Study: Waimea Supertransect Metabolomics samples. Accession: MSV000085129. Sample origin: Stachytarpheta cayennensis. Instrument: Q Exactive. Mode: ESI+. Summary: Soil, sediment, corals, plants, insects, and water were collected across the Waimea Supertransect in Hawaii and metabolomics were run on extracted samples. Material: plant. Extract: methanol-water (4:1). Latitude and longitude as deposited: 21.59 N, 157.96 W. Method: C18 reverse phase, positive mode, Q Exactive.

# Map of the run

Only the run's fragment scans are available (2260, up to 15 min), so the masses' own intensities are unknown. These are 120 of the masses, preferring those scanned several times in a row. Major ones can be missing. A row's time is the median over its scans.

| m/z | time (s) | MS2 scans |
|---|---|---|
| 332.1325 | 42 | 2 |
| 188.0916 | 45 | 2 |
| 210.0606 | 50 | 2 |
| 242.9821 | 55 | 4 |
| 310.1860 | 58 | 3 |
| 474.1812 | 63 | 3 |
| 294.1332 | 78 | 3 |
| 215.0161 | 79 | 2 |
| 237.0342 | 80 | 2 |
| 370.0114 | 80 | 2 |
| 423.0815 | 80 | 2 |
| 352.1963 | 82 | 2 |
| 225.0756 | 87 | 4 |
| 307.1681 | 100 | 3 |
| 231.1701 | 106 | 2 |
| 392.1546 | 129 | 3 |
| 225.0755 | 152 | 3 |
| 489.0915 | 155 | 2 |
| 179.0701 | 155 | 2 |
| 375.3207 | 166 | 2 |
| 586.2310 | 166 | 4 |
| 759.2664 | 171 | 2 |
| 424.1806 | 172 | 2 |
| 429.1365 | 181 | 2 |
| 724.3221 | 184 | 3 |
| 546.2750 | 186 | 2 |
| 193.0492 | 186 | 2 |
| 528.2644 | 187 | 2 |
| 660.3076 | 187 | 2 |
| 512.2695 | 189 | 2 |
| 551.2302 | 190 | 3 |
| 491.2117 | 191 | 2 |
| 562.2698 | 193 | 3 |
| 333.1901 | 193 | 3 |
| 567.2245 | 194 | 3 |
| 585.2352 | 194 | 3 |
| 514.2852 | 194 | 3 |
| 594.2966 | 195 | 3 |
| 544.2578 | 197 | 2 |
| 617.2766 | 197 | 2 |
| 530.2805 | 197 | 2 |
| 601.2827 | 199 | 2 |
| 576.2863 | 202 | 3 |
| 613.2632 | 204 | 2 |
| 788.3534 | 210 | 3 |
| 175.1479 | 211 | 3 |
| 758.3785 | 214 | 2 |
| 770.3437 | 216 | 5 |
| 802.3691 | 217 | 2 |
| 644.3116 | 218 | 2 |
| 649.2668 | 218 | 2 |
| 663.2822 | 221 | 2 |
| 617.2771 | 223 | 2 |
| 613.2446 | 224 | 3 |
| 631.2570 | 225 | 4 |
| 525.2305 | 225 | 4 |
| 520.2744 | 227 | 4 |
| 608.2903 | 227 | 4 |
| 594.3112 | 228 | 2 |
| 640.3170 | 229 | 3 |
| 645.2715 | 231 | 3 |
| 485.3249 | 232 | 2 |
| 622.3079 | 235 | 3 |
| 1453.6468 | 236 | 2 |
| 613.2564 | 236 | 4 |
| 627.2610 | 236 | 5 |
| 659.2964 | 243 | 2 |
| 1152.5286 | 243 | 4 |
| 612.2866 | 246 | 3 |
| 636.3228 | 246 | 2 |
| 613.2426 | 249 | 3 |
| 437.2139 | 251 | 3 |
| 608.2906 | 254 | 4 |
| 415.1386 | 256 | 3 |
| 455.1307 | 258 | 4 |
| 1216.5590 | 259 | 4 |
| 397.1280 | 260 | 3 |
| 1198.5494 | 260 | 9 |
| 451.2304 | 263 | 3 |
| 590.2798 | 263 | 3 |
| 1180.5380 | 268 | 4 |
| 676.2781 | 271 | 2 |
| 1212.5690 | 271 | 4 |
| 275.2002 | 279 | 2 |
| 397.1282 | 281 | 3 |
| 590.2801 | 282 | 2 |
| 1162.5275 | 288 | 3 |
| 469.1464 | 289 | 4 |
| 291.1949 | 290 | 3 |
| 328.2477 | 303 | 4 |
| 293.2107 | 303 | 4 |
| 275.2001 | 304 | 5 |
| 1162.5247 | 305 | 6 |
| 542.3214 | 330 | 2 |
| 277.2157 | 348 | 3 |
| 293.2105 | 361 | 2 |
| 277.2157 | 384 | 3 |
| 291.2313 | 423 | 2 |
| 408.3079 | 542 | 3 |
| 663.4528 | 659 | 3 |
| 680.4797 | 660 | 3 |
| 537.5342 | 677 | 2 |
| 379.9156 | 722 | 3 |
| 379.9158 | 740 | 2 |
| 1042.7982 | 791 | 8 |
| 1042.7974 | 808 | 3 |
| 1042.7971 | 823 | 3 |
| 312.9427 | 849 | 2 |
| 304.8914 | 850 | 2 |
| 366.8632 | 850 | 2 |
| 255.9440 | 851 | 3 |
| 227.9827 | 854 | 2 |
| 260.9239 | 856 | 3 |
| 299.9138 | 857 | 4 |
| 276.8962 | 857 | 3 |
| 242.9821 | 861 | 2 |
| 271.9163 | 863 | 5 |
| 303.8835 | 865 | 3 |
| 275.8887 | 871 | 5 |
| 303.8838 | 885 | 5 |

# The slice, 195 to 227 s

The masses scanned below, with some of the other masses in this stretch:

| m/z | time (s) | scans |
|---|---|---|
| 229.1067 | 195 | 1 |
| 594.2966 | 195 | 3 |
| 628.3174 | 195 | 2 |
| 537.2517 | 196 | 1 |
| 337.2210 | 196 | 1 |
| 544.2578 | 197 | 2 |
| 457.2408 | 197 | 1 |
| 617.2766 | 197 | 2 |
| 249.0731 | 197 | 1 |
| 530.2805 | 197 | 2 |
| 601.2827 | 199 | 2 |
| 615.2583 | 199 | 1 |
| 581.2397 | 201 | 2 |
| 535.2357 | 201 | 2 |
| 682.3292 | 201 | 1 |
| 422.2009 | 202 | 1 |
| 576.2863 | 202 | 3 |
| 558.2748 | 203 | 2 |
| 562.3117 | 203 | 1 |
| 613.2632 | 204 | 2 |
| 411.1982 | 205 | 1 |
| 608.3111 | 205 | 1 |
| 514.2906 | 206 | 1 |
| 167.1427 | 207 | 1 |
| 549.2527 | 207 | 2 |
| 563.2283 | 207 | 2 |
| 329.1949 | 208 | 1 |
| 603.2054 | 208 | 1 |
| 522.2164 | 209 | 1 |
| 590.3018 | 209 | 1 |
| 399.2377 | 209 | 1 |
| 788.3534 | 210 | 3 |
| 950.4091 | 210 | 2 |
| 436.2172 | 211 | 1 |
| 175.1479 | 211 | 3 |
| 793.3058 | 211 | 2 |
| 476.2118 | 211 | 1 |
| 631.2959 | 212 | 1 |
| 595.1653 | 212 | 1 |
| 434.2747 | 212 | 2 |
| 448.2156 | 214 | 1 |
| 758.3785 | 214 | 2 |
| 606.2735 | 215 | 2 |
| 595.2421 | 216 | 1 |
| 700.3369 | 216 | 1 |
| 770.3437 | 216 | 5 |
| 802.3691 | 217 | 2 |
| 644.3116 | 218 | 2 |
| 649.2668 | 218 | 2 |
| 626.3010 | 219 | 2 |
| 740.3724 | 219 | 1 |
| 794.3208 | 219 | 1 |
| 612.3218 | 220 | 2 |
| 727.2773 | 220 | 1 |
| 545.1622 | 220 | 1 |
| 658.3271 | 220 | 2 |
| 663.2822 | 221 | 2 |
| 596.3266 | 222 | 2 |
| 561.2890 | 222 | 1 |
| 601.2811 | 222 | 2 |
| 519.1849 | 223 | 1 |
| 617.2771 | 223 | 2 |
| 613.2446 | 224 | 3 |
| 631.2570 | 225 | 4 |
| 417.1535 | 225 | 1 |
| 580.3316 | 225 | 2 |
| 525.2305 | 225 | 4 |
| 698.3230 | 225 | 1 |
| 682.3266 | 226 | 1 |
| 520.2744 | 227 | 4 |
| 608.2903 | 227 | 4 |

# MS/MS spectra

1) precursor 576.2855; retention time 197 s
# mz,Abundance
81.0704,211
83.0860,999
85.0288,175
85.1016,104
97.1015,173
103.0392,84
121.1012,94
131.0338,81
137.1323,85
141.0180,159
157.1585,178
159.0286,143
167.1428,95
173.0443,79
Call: Ion C23H46NO15+, likely [M+NH4]+ of C23H42O15; structure open.
Assigned peaks:
173.0443 C7H9O5+
167.1428 C11H19O+
159.0286 C6H7O5+
157.1585 C10H21O+
141.0180 C6H5O4+
137.1323 C10H17+
131.0338 C5H7O4+
121.1012 C9H13+
103.0392 C4H7O3+
97.1015 C7H13+
85.1016 C6H13+
85.0288 C4H5O2+
83.0860 C6H11+
81.0704 C6H9+

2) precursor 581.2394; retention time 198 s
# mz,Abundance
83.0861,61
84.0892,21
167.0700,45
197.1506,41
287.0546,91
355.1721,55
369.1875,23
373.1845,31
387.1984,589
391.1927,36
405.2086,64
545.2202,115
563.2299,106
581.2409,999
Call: Comes out with scan 1, and the two masses fit one molecule, C23H42O15, as [M+NH4]+ there and [M+Na]+ here. So this ion is probably C23H42NaO15+.
Assigned peaks:
581.2409 C23H42NaO15+ (precursor)
563.2299 C23H40NaO14+ loss of H2O
405.2086 C17H34NaO9+ loss of C6H8O6
387.1984 C17H32NaO8+ loss of C6H10O7
373.1845 C16H30NaO8+
355.1721 C16H28NaO7+
287.0546 C15H11O6+
197.1506 C10H22NaO2+
167.0700 C9H11O3+
83.0861 C6H11+

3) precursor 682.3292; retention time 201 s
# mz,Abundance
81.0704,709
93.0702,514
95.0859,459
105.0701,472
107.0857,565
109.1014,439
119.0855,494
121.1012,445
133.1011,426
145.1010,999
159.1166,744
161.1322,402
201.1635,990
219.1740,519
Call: Best ion formula, uncertain: C30H52NO16+.
Assigned peaks:
219.1740 C15H23O+
201.1635 C15H21+
161.1322 C12H17+
159.1166 C12H15+
145.1010 C11H13+
133.1011 C10H13+
121.1012 C9H13+
119.0855 C9H11+
109.1014 C8H13+
107.0857 C8H11+
105.0701 C8H9+
95.0859 C7H11+
93.0702 C7H9+
81.0704 C6H9+

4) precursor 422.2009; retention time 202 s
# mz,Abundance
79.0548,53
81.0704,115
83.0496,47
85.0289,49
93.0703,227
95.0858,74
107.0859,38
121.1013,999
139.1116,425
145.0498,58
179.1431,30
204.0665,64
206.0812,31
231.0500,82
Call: Ion C18H32NO10+, likely [M+NH4]+ of C18H28O10; structure open.
Assigned peaks:
231.0500 C9H11O7+ loss of C9H21NO3
204.0665 C11H10NO3+
145.0498 C6H9O4+
139.1116 C9H15O+
121.1013 C9H13+
95.0858 C7H11+
93.0703 C7H9+
85.0289 C4H5O2+
83.0496 C5H7O+
81.0704 C6H9+
79.0548 C6H7+

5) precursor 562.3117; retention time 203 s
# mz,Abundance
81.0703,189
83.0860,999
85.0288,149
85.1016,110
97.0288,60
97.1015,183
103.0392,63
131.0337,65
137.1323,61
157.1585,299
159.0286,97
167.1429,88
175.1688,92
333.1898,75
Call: Low-mass fragments fit 167.1429 C11H19O+, 157.1585 C10H21O+, 137.1323 C10H17+, 103.0392 C4H7O3+, 97.1015 C7H13+, 97.0288 C5H5O2+, 85.1016 C6H13+, 85.0288 C4H5O2+, 83.0860 C6H11+, 81.0703 C6H9+. Tentative formulas, best first: C29H44N3O8+ 0.48; C27H49NO9P+ 0.10. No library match.

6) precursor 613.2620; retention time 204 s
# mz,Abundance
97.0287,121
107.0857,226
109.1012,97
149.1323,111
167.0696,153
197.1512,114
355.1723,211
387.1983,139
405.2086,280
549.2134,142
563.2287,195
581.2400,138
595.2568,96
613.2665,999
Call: Low-mass fragments fit 149.1323 C11H17+, 109.1012 C8H13+, 107.0857 C8H11+, 97.0287 C5H5O2+. Formula: undetermined. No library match.

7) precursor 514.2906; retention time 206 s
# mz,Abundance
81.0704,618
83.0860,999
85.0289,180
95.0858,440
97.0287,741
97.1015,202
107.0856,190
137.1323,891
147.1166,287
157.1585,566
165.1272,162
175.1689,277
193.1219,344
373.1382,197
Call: Low-mass fragments fit 165.1272 C11H17O+, 157.1585 C10H21O+, 147.1166 C11H15+, 137.1323 C10H17+, 107.0856 C8H11+, 97.1015 C7H13+, 97.0287 C5H5O2+, 95.0858 C7H11+, 85.0289 C4H5O2+, 83.0860 C6H11+, 81.0704 C6H9+. Tentative formulas, best first: C28H40N3O6+ 0.49; C26H45NO7P+ 0.09. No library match.

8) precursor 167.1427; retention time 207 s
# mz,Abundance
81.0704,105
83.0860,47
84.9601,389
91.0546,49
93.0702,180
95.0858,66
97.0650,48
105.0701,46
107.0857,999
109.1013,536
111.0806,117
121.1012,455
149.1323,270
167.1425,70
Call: The ion is C11H19O+.
Assigned peaks:
167.1425 C11H19O+ (precursor)
149.1323 C11H17+ loss of H2O
121.1012 C9H13+ loss of C2H6O
111.0806 C7H11O+ loss of C4H8
109.1013 C8H13+ loss of C3H6O
107.0857 C8H11+ loss of C3H8O
105.0701 C8H9+
97.0650 C6H9O+ loss of C5H10
95.0858 C7H11+ loss of C4H8O
93.0702 C7H9+ loss of C4H10O
91.0546 C7H7+
83.0860 C6H11+ loss of C5H8O
81.0704 C6H9+ loss of C5H10O

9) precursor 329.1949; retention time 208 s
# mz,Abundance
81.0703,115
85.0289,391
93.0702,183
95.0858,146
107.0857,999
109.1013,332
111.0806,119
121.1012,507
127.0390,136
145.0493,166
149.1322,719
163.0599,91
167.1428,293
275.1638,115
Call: Best ion formula, uncertain: C17H29O6+. A better scan would help confirm this.
Assigned peaks:
275.1638 C17H23O3+ loss of 3 H2O
167.1428 C11H19O+ loss of C6H10O5
163.0599 C6H11O5+ loss of C11H18O
149.1322 C11H17+ loss of C6H12O6
145.0493 C6H9O4+ loss of C11H20O2
127.0390 C6H7O3+
121.1012 C9H13+
111.0806 C7H11O+
109.1013 C8H13+
107.0857 C8H11+
95.0858 C7H11+
93.0702 C7H9+
85.0289 C4H5O2+
81.0703 C6H9+

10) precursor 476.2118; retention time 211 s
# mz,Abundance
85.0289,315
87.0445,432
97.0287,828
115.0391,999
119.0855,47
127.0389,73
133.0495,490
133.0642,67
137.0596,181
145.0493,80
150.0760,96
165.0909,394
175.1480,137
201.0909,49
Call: Level 3: related to the [M+NH4]+ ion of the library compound, CC(C)=CCc1cc(OC2OC(COC3OCC(O)(CO)C3O)C(O)C(O)C2O)ccc1O, with -CH2 (-14.0157 Da). So [M+NH4]+ of C21H30O11. The link is tentative.
Assigned peaks:
165.0909 C10H13O2+
150.0760 C5H12NO4+
145.0493 C6H9O4+
137.0596 C8H9O2+
133.0495 C5H9O4+
127.0389 C6H7O3+
115.0391 C5H7O3+
97.0287 C5H5O2+
87.0445 C4H7O2+
85.0289 C4H5O2+

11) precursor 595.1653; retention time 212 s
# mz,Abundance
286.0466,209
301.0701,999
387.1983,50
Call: The ion is C27H31O15+.
Assigned peaks:
301.0701 C16H13O6+
286.0466 C15H10O6+•

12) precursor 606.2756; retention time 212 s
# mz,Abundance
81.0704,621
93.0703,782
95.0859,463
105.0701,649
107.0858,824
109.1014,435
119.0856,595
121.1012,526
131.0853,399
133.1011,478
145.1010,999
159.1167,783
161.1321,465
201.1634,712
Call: Best ion formula, uncertain: C27H44NO14+. This ion alone may not settle the call.
Assigned peaks:
201.1634 C15H21+
161.1321 C12H17+
159.1167 C12H15+
145.1010 C11H13+
133.1011 C10H13+
131.0853 C10H11+
121.1012 C9H13+
119.0856 C9H11+
109.1014 C8H13+
107.0858 C8H11+
105.0701 C8H9+
95.0859 C7H11+
93.0703 C7H9+
81.0704 C6H9+

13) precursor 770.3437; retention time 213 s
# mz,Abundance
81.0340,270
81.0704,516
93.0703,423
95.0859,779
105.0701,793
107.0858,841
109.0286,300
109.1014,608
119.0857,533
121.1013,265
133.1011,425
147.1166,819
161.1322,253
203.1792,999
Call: Low-mass fragments fit 161.1322 C12H17+, 147.1166 C11H15+, 133.1011 C10H13+, 121.1013 C9H13+, 119.0857 C9H11+, 109.1014 C8H13+, 109.0286 C6H5O2+, 107.0858 C8H11+, 105.0701 C8H9+, 95.0859 C7H11+, 93.0703 C7H9+, 81.0704 C6H9+, 81.0340 C5H5O+. Formula: undetermined. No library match.

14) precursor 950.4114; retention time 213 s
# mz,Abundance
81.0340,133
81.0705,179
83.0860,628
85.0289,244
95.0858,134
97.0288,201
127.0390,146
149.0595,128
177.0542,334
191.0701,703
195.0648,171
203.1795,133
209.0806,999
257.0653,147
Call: Low-mass fragments fit 127.0390 C6H7O3+, 97.0288 C5H5O2+, 95.0858 C7H11+, 85.0289 C4H5O2+, 83.0860 C6H11+, 81.0705 C6H9+, 81.0340 C5H5O+. Formula: undetermined. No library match.

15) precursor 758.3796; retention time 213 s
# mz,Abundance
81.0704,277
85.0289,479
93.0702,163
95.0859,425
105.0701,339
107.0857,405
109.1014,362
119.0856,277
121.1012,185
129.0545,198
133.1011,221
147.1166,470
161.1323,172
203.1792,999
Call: Best ion formula, uncertain: C33H60NO18+. This ion alone may not settle the call.
Assigned peaks:
203.1792 C15H23+
161.1323 C12H17+
147.1166 C11H15+
133.1011 C10H13+
129.0545 C6H9O3+
121.1012 C9H13+
119.0856 C9H11+
109.1014 C8H13+
107.0857 C8H11+
105.0701 C8H9+
95.0859 C7H11+
93.0702 C7H9+
85.0289 C4H5O2+
81.0704 C6H9+

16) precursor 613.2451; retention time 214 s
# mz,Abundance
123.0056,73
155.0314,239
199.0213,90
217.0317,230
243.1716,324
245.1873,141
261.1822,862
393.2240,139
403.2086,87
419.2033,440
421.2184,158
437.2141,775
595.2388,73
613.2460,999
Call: Ion C27H42NaO14+, likely [M+Na]+ of C27H42O14; structure open.
Assigned peaks:
613.2460 C27H42NaO14+ (precursor)
595.2388 C27H40NaO13+ loss of H2O
437.2141 C21H34NaO8+ loss of C6H8O6
419.2033 C21H32NaO7+ loss of C6H10O7
403.2086 C21H32NaO6+
393.2240 C20H34NaO6+
261.1822 C15H26NaO2+
245.1873 C15H26NaO+
243.1716 C15H24NaO+
217.0317 C6H10NaO7+
199.0213 C6H8NaO6+
155.0314 C5H8NaO4+
123.0056 C4H4NaO3+

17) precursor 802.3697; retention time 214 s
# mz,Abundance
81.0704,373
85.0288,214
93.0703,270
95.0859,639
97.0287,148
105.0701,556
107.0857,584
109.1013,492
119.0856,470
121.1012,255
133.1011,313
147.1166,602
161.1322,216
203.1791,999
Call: Low-mass fragments fit 161.1322 C12H17+, 147.1166 C11H15+, 133.1011 C10H13+, 121.1012 C9H13+, 119.0856 C9H11+, 109.1013 C8H13+, 107.0857 C8H11+, 105.0701 C8H9+, 97.0287 C5H5O2+, 95.0859 C7H11+, 93.0703 C7H9+, 85.0288 C4H5O2+, 81.0704 C6H9+. Formula: undetermined. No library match.

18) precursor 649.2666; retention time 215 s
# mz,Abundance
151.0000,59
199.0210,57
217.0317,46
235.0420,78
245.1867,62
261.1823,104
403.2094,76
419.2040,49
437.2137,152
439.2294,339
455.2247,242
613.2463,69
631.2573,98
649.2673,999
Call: Ion C27H46NaO16+, likely [M+Na]+ of C27H46O16; structure open.
Assigned peaks:
649.2673 C27H46NaO16+ (precursor)
631.2573 C27H44NaO15+ loss of H2O
455.2247 C21H36NaO9+ loss of C6H10O7
439.2294 C21H36NaO8+
437.2137 C21H34NaO8+
419.2040 C21H32NaO7+
403.2094 C21H32NaO6+
261.1823 C15H26NaO2+
235.0420 C6H12NaO8+
217.0317 C6H10NaO7+
199.0210 C6H8NaO6+
151.0000 C5H4NaO4+

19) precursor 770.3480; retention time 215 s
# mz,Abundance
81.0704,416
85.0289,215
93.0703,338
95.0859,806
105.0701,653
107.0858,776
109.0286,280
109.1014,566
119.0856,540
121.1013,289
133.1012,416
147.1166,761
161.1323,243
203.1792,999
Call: Low-mass fragments fit 161.1323 C12H17+, 147.1166 C11H15+, 133.1012 C10H13+, 121.1013 C9H13+, 119.0856 C9H11+, 109.1014 C8H13+, 109.0286 C6H5O2+, 107.0858 C8H11+, 105.0701 C8H9+, 95.0859 C7H11+, 93.0703 C7H9+, 85.0289 C4H5O2+, 81.0704 C6H9+. Formula: undetermined. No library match.

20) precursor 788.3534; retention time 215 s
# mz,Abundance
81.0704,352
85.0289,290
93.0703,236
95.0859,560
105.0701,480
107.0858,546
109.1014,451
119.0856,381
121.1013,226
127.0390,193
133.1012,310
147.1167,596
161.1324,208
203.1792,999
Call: Low-mass fragments fit 161.1324 C12H17+, 147.1167 C11H15+, 133.1012 C10H13+, 127.0390 C6H7O3+, 121.1013 C9H13+, 119.0856 C9H11+, 109.1014 C8H13+, 107.0858 C8H11+, 105.0701 C8H9+, 95.0859 C7H11+, 93.0703 C7H9+, 85.0289 C4H5O2+, 81.0704 C6H9+. Formula: undetermined. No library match.

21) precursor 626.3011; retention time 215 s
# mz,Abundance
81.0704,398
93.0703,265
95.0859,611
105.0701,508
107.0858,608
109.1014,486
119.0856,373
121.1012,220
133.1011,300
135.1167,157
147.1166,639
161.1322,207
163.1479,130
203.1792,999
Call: Ion C27H48NO15+, likely [M+NH4]+ of C27H44O15; structure open.
Assigned peaks:
203.1792 C15H23+
163.1479 C12H19+
161.1322 C12H17+
147.1166 C11H15+
135.1167 C10H15+
133.1011 C10H13+
121.1012 C9H13+
119.0856 C9H11+
109.1014 C8H13+
107.0858 C8H11+
105.0701 C8H9+
95.0859 C7H11+
93.0703 C7H9+
81.0704 C6H9+

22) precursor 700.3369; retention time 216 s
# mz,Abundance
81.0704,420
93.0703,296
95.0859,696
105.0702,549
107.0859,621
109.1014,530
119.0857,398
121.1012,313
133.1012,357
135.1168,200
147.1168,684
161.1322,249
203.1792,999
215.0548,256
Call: Tentative formulas, best first: C30H54NO17+ 0.82. Under C30H54NO17+: assigned ions: 215.0548 C9H11O6+, 203.1792 C15H23+, 161.1322 C12H17+, 147.1168 C11H15+, 135.1168 C10H15+, 133.1012 C10H13+, 121.1012 C9H13+, 119.0857 C9H11+, 109.1014 C8H13+, 107.0859 C8H11+, 105.0702 C8H9+, 95.0859 C7H11+, 93.0703 C7H9+, 81.0704 C6H9+. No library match.

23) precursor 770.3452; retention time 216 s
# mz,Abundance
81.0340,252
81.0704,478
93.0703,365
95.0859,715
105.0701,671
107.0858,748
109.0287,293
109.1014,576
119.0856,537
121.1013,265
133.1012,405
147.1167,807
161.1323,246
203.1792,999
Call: Low-mass fragments fit 161.1323 C12H17+, 147.1167 C11H15+, 133.1012 C10H13+, 121.1013 C9H13+, 119.0856 C9H11+, 109.1014 C8H13+, 109.0287 C6H5O2+, 107.0858 C8H11+, 105.0701 C8H9+, 95.0859 C7H11+, 93.0703 C7H9+, 81.0704 C6H9+, 81.0340 C5H5O+. Formula: undetermined. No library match.

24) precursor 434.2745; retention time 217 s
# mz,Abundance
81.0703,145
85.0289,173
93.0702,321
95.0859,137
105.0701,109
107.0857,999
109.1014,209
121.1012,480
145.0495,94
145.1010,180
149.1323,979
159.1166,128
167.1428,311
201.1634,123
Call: Ion C21H40NO8+, likely [M+NH4]+ of C21H36O8; structure open. Likely class: Prenol lipids.
Assigned peaks:
201.1634 C15H21+
167.1428 C11H19O+
159.1166 C12H15+
149.1323 C11H17+
145.1010 C11H13+
145.0495 C6H9O4+
121.1012 C9H13+
109.1014 C8H13+
107.0857 C8H11+
105.0701 C8H9+
95.0859 C7H11+
93.0702 C7H9+
85.0289 C4H5O2+
81.0703 C6H9+

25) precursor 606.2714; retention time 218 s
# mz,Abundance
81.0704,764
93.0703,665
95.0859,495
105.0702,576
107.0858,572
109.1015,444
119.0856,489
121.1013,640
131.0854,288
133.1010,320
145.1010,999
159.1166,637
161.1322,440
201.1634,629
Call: Low-mass fragments fit 161.1322 C12H17+, 159.1166 C12H15+, 145.1010 C11H13+, 133.1010 C10H13+, 131.0854 C10H11+, 121.1013 C9H13+, 119.0856 C9H11+, 109.1015 C8H13+, 107.0858 C8H11+, 105.0702 C8H9+, 95.0859 C7H11+, 93.0703 C7H9+, 81.0704 C6H9+. Formula: undetermined. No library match.

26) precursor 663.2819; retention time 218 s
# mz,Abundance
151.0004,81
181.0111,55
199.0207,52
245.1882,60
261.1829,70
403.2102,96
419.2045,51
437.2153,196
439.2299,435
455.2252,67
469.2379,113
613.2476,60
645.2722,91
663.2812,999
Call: Losses from the precursor: H2O to 645.2722. Tentative formulas, best first: C33H44N4NaO7S+ 0.26. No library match.

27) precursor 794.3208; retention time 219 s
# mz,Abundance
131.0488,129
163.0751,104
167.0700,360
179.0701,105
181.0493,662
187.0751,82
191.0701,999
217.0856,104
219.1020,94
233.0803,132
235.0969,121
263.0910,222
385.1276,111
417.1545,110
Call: [M+NH4]+ of C38H48O17; a weak lead is COc1cc(C(O)C(CO)Oc2c(OC)cc(C3OC(c4cc(OC)c(O)c(OC)c4)C4COCC34)cc2OC)ccc1OC1OC(CO)C(O)C(O)C1O or something close to it.
Assigned peaks:
417.1545 C22H25O8+
385.1276 C21H21O7+
263.0910 C14H15O5+
235.0969 C13H15O4+
233.0803 C13H13O4+
219.1020 C13H15O3+
217.0856 C13H13O3+
191.0701 C11H11O3+
187.0751 C12H11O2+
181.0493 C9H9O4+
179.0701 C10H11O3+
167.0700 C9H11O3+
163.0751 C10H11O2+
131.0488 C9H7O+

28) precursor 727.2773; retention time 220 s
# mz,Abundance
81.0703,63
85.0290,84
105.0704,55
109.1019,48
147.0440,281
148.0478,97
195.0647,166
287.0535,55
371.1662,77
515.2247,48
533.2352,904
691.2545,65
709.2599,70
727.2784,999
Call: Best ion formula, uncertain: C32H48NaO17+.
Assigned peaks:
727.2784 C32H48NaO17+ (precursor)
533.2352 C26H38NaO10+ loss of C6H10O7
515.2247 C26H36NaO9+
287.0535 C13H12NaO6+
195.0647 C10H11O4+
147.0440 C9H7O2+
109.1019 C8H13+
105.0704 C8H9+
85.0290 C4H5O2+
81.0703 C6H9+

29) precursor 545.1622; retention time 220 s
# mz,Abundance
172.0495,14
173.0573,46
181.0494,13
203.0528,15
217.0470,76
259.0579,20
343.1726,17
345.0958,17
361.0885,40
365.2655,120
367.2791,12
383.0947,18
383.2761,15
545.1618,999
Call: Best ion formula, uncertain: C25H30NaO12+.
Assigned peaks:
545.1618 C25H30NaO12+ (precursor)
383.0947 C15H20NaO10+ loss of C10H10O2
361.0885 C16H18NaO8+ loss of C9H12O4
345.0958 C16H18NaO7+
259.0579 C12H12NaO5+
217.0470 C10H10NaO4+
203.0528 C6H12NaO6+
181.0494 C9H9O4+
173.0573 C9H10NaO2+
172.0495 C9H9NaO2+•

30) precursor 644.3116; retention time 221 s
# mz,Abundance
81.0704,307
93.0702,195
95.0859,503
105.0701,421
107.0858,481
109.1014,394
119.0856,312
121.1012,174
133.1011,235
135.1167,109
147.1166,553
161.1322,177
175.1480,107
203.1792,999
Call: Appears at about the same time as scan 18, and together they fit one molecule, C27H46O16, as [M+Na]+ there and [M+NH4]+ here. So this ion is probably C27H50NO16+.
Assigned peaks:
203.1792 C15H23+
175.1480 C13H19+
161.1322 C12H17+
147.1166 C11H15+
135.1167 C10H15+
133.1011 C10H13+
121.1012 C9H13+
119.0856 C9H11+
109.1014 C8H13+
107.0858 C8H11+
105.0701 C8H9+
95.0859 C7H11+
93.0702 C7H9+
81.0704 C6H9+

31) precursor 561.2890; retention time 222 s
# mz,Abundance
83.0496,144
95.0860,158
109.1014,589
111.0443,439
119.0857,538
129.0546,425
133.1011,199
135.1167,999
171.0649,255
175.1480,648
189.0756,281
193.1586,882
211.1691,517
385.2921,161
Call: Ion C27H45O12+, likely [M+H]+ of C27H44O12; structure open.
Structure candidates for C27H44O12 [M+H]+, most likely first:
CC(=O)OC1C(C)OC(OCC2OC(OC(C)CCC3C(C)=CC(=O)CC3(C)C)C(O)C(O)C2O)C(O)C1O (in silico): 0.10
something else: 0.90
Assigned peaks:
211.1691 C13H23O2+
193.1586 C13H21O+
189.0756 C8H13O5+
175.1480 C13H19+
171.0649 C8H11O4+
135.1167 C10H15+
133.1011 C10H13+
129.0546 C6H9O3+
119.0857 C9H11+
111.0443 C6H7O2+
109.1014 C8H13+
95.0860 C7H11+
83.0496 C5H7O+

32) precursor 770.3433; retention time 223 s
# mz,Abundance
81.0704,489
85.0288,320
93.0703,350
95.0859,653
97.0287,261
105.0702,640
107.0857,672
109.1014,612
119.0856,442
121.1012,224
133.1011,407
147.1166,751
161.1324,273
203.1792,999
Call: Low-mass fragments fit 161.1324 C12H17+, 147.1166 C11H15+, 133.1011 C10H13+, 121.1012 C9H13+, 119.0856 C9H11+, 109.1014 C8H13+, 107.0857 C8H11+, 105.0702 C8H9+, 97.0287 C5H5O2+, 95.0859 C7H11+, 93.0703 C7H9+, 85.0288 C4H5O2+, 81.0704 C6H9+. Formula: undetermined. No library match.

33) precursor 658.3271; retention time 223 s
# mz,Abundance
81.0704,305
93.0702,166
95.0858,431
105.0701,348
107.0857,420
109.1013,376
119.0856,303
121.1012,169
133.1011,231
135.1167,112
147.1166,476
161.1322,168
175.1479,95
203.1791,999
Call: Best ion formula, uncertain: C28H52NO16+.
Assigned peaks:
203.1791 C15H23+
175.1479 C13H19+
161.1322 C12H17+
147.1166 C11H15+
135.1167 C10H15+
133.1011 C10H13+
121.1012 C9H13+
119.0856 C9H11+
109.1013 C8H13+
107.0857 C8H11+
105.0701 C8H9+
95.0858 C7H11+
93.0702 C7H9+
81.0704 C6H9+

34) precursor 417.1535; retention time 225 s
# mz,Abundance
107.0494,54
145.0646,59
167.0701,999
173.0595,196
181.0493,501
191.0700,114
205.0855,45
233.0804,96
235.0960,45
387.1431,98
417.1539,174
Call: The ion is C22H25O8+.
Assigned peaks:
417.1539 C22H25O8+ (precursor)
387.1431 C21H23O7+ loss of CH2O
235.0960 C13H15O4+ loss of C9H10O4
233.0804 C13H13O4+ loss of C9H12O4
205.0855 C12H13O3+
191.0700 C11H11O3+
181.0493 C9H9O4+
173.0595 C11H9O2+
167.0701 C9H11O3+
145.0646 C10H9O+
107.0494 C7H7O+

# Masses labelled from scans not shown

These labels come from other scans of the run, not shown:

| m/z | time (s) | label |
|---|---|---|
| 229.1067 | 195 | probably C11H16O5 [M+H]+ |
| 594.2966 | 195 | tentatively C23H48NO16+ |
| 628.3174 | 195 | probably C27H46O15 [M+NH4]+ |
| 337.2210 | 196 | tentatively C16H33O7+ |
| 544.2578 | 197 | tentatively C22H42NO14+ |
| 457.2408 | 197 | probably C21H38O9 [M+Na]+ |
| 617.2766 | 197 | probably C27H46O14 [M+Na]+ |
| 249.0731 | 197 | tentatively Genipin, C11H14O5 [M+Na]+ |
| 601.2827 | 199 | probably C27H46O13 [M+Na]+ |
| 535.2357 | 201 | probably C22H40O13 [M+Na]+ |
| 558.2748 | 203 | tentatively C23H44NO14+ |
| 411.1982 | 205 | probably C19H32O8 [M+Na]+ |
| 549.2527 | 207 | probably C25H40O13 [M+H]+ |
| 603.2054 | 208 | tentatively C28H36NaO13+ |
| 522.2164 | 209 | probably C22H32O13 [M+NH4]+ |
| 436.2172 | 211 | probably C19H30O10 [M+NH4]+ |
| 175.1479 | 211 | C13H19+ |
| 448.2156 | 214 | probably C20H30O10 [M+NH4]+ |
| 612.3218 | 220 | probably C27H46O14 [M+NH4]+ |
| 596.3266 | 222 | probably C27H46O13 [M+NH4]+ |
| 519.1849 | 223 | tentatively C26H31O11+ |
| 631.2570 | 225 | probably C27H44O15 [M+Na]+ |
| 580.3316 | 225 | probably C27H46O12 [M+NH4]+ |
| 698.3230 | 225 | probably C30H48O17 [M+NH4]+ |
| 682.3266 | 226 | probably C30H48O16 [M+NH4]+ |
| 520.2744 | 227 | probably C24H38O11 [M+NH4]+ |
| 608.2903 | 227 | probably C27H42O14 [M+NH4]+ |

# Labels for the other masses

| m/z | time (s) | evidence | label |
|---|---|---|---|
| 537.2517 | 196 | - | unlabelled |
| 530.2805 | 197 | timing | probably [M+NH4]+ of the molecule that gives 535.2357 (C22H40O13) |
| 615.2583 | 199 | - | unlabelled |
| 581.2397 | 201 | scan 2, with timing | probably [M+Na]+ of the molecule that gives 576.2863 (C23H42O15) |
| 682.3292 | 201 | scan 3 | tentatively C30H52NO16+ |
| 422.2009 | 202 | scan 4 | probably C18H28O10 [M+NH4]+ |
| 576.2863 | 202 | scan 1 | probably C23H42O15 [M+NH4]+ |
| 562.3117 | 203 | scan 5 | unlabelled |
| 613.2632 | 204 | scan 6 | unlabelled |
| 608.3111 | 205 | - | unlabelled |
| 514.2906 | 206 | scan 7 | unlabelled |
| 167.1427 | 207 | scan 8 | C11H19O+ |
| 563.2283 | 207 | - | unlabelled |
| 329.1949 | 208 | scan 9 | tentatively C17H29O6+ |
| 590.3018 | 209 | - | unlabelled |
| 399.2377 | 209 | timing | probably [M+H-H2O]+ of the molecule that gives 434.2747 (C21H36O8) |
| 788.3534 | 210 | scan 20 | unlabelled |
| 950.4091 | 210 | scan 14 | unlabelled |
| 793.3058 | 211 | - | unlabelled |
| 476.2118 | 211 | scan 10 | probably C21H30O11 [M+NH4]+ |
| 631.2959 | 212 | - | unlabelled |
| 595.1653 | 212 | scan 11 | C27H31O15+ |
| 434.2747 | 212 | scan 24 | probably C21H36O8 [M+NH4]+ |
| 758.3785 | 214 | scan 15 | tentatively C33H60NO18+ |
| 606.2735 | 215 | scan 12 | tentatively C27H44NO14+ |
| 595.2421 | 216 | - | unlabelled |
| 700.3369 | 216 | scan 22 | unlabelled |
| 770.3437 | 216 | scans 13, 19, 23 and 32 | unlabelled |
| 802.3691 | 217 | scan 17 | unlabelled |
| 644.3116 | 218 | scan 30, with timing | probably [M+NH4]+ of the molecule that gives 649.2668 (C27H46O16) |
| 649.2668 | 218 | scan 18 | probably C27H46O16 [M+Na]+ |
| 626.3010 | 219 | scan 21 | probably C27H44O15 [M+NH4]+ |
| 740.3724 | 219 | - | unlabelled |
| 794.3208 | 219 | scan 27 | tentatively COc1cc(C(O)C(CO)Oc2c(OC)cc(C3OC(c4cc(OC)c(O)c(OC)c4)C4COCC34)cc2OC)ccc1OC1OC(CO)C(O)C(O)C1O or an isomer, C38H48O17 [M+NH4]+ |
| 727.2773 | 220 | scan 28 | tentatively C32H48NaO17+ |
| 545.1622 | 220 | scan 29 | tentatively C25H30NaO12+ |
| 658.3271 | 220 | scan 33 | tentatively C28H52NO16+ |
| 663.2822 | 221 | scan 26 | unlabelled |
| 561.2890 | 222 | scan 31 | probably C27H44O12 [M+H]+ |
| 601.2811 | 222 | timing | probably [M+Na]+ of the molecule that gives 596.3266 (C27H46O13) |
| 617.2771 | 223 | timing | probably [M+Na]+ of the molecule that gives 612.3218 (C27H46O14) |
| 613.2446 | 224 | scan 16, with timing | probably [M+Na]+ of the molecule that gives 608.2903 (C27H42O14) |
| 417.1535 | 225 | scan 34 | C22H25O8+ |
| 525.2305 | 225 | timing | probably [M+Na]+ of the molecule that gives 520.2744 (C24H38O11) |

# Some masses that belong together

- At 201 s, 2 masses probably come from one molecule, C22H40O13: 535.2357 [M+Na]+ and 530.2805 [M+NH4]+.
- At 202 s, 2 masses probably come from one molecule, C23H42O15: 576.2863 [M+NH4]+ and 581.2397 [M+Na]+.
- At 212 s, 2 masses probably come from one molecule, C21H36O8: 434.2747 [M+NH4]+ and 399.2377 [M+H-H2O]+.
- At 218 s, 2 masses probably come from one molecule, C27H46O16: 649.2668 [M+Na]+ and 644.3116 [M+NH4]+.
- At 220 s, 2 masses probably come from one molecule, C27H46O14: 612.3218 [M+NH4]+ and 617.2771 [M+Na]+.
- At 222 s, 2 masses probably come from one molecule, C27H46O13: 596.3266 [M+NH4]+ and 601.2811 [M+Na]+.
- At 227 s, 2 masses probably come from one molecule, C24H38O11: 520.2744 [M+NH4]+ and 525.2305 [M+Na]+.
- At 227 s, 2 masses probably come from one molecule, C27H42O14: 608.2903 [M+NH4]+ and 613.2446 [M+Na]+.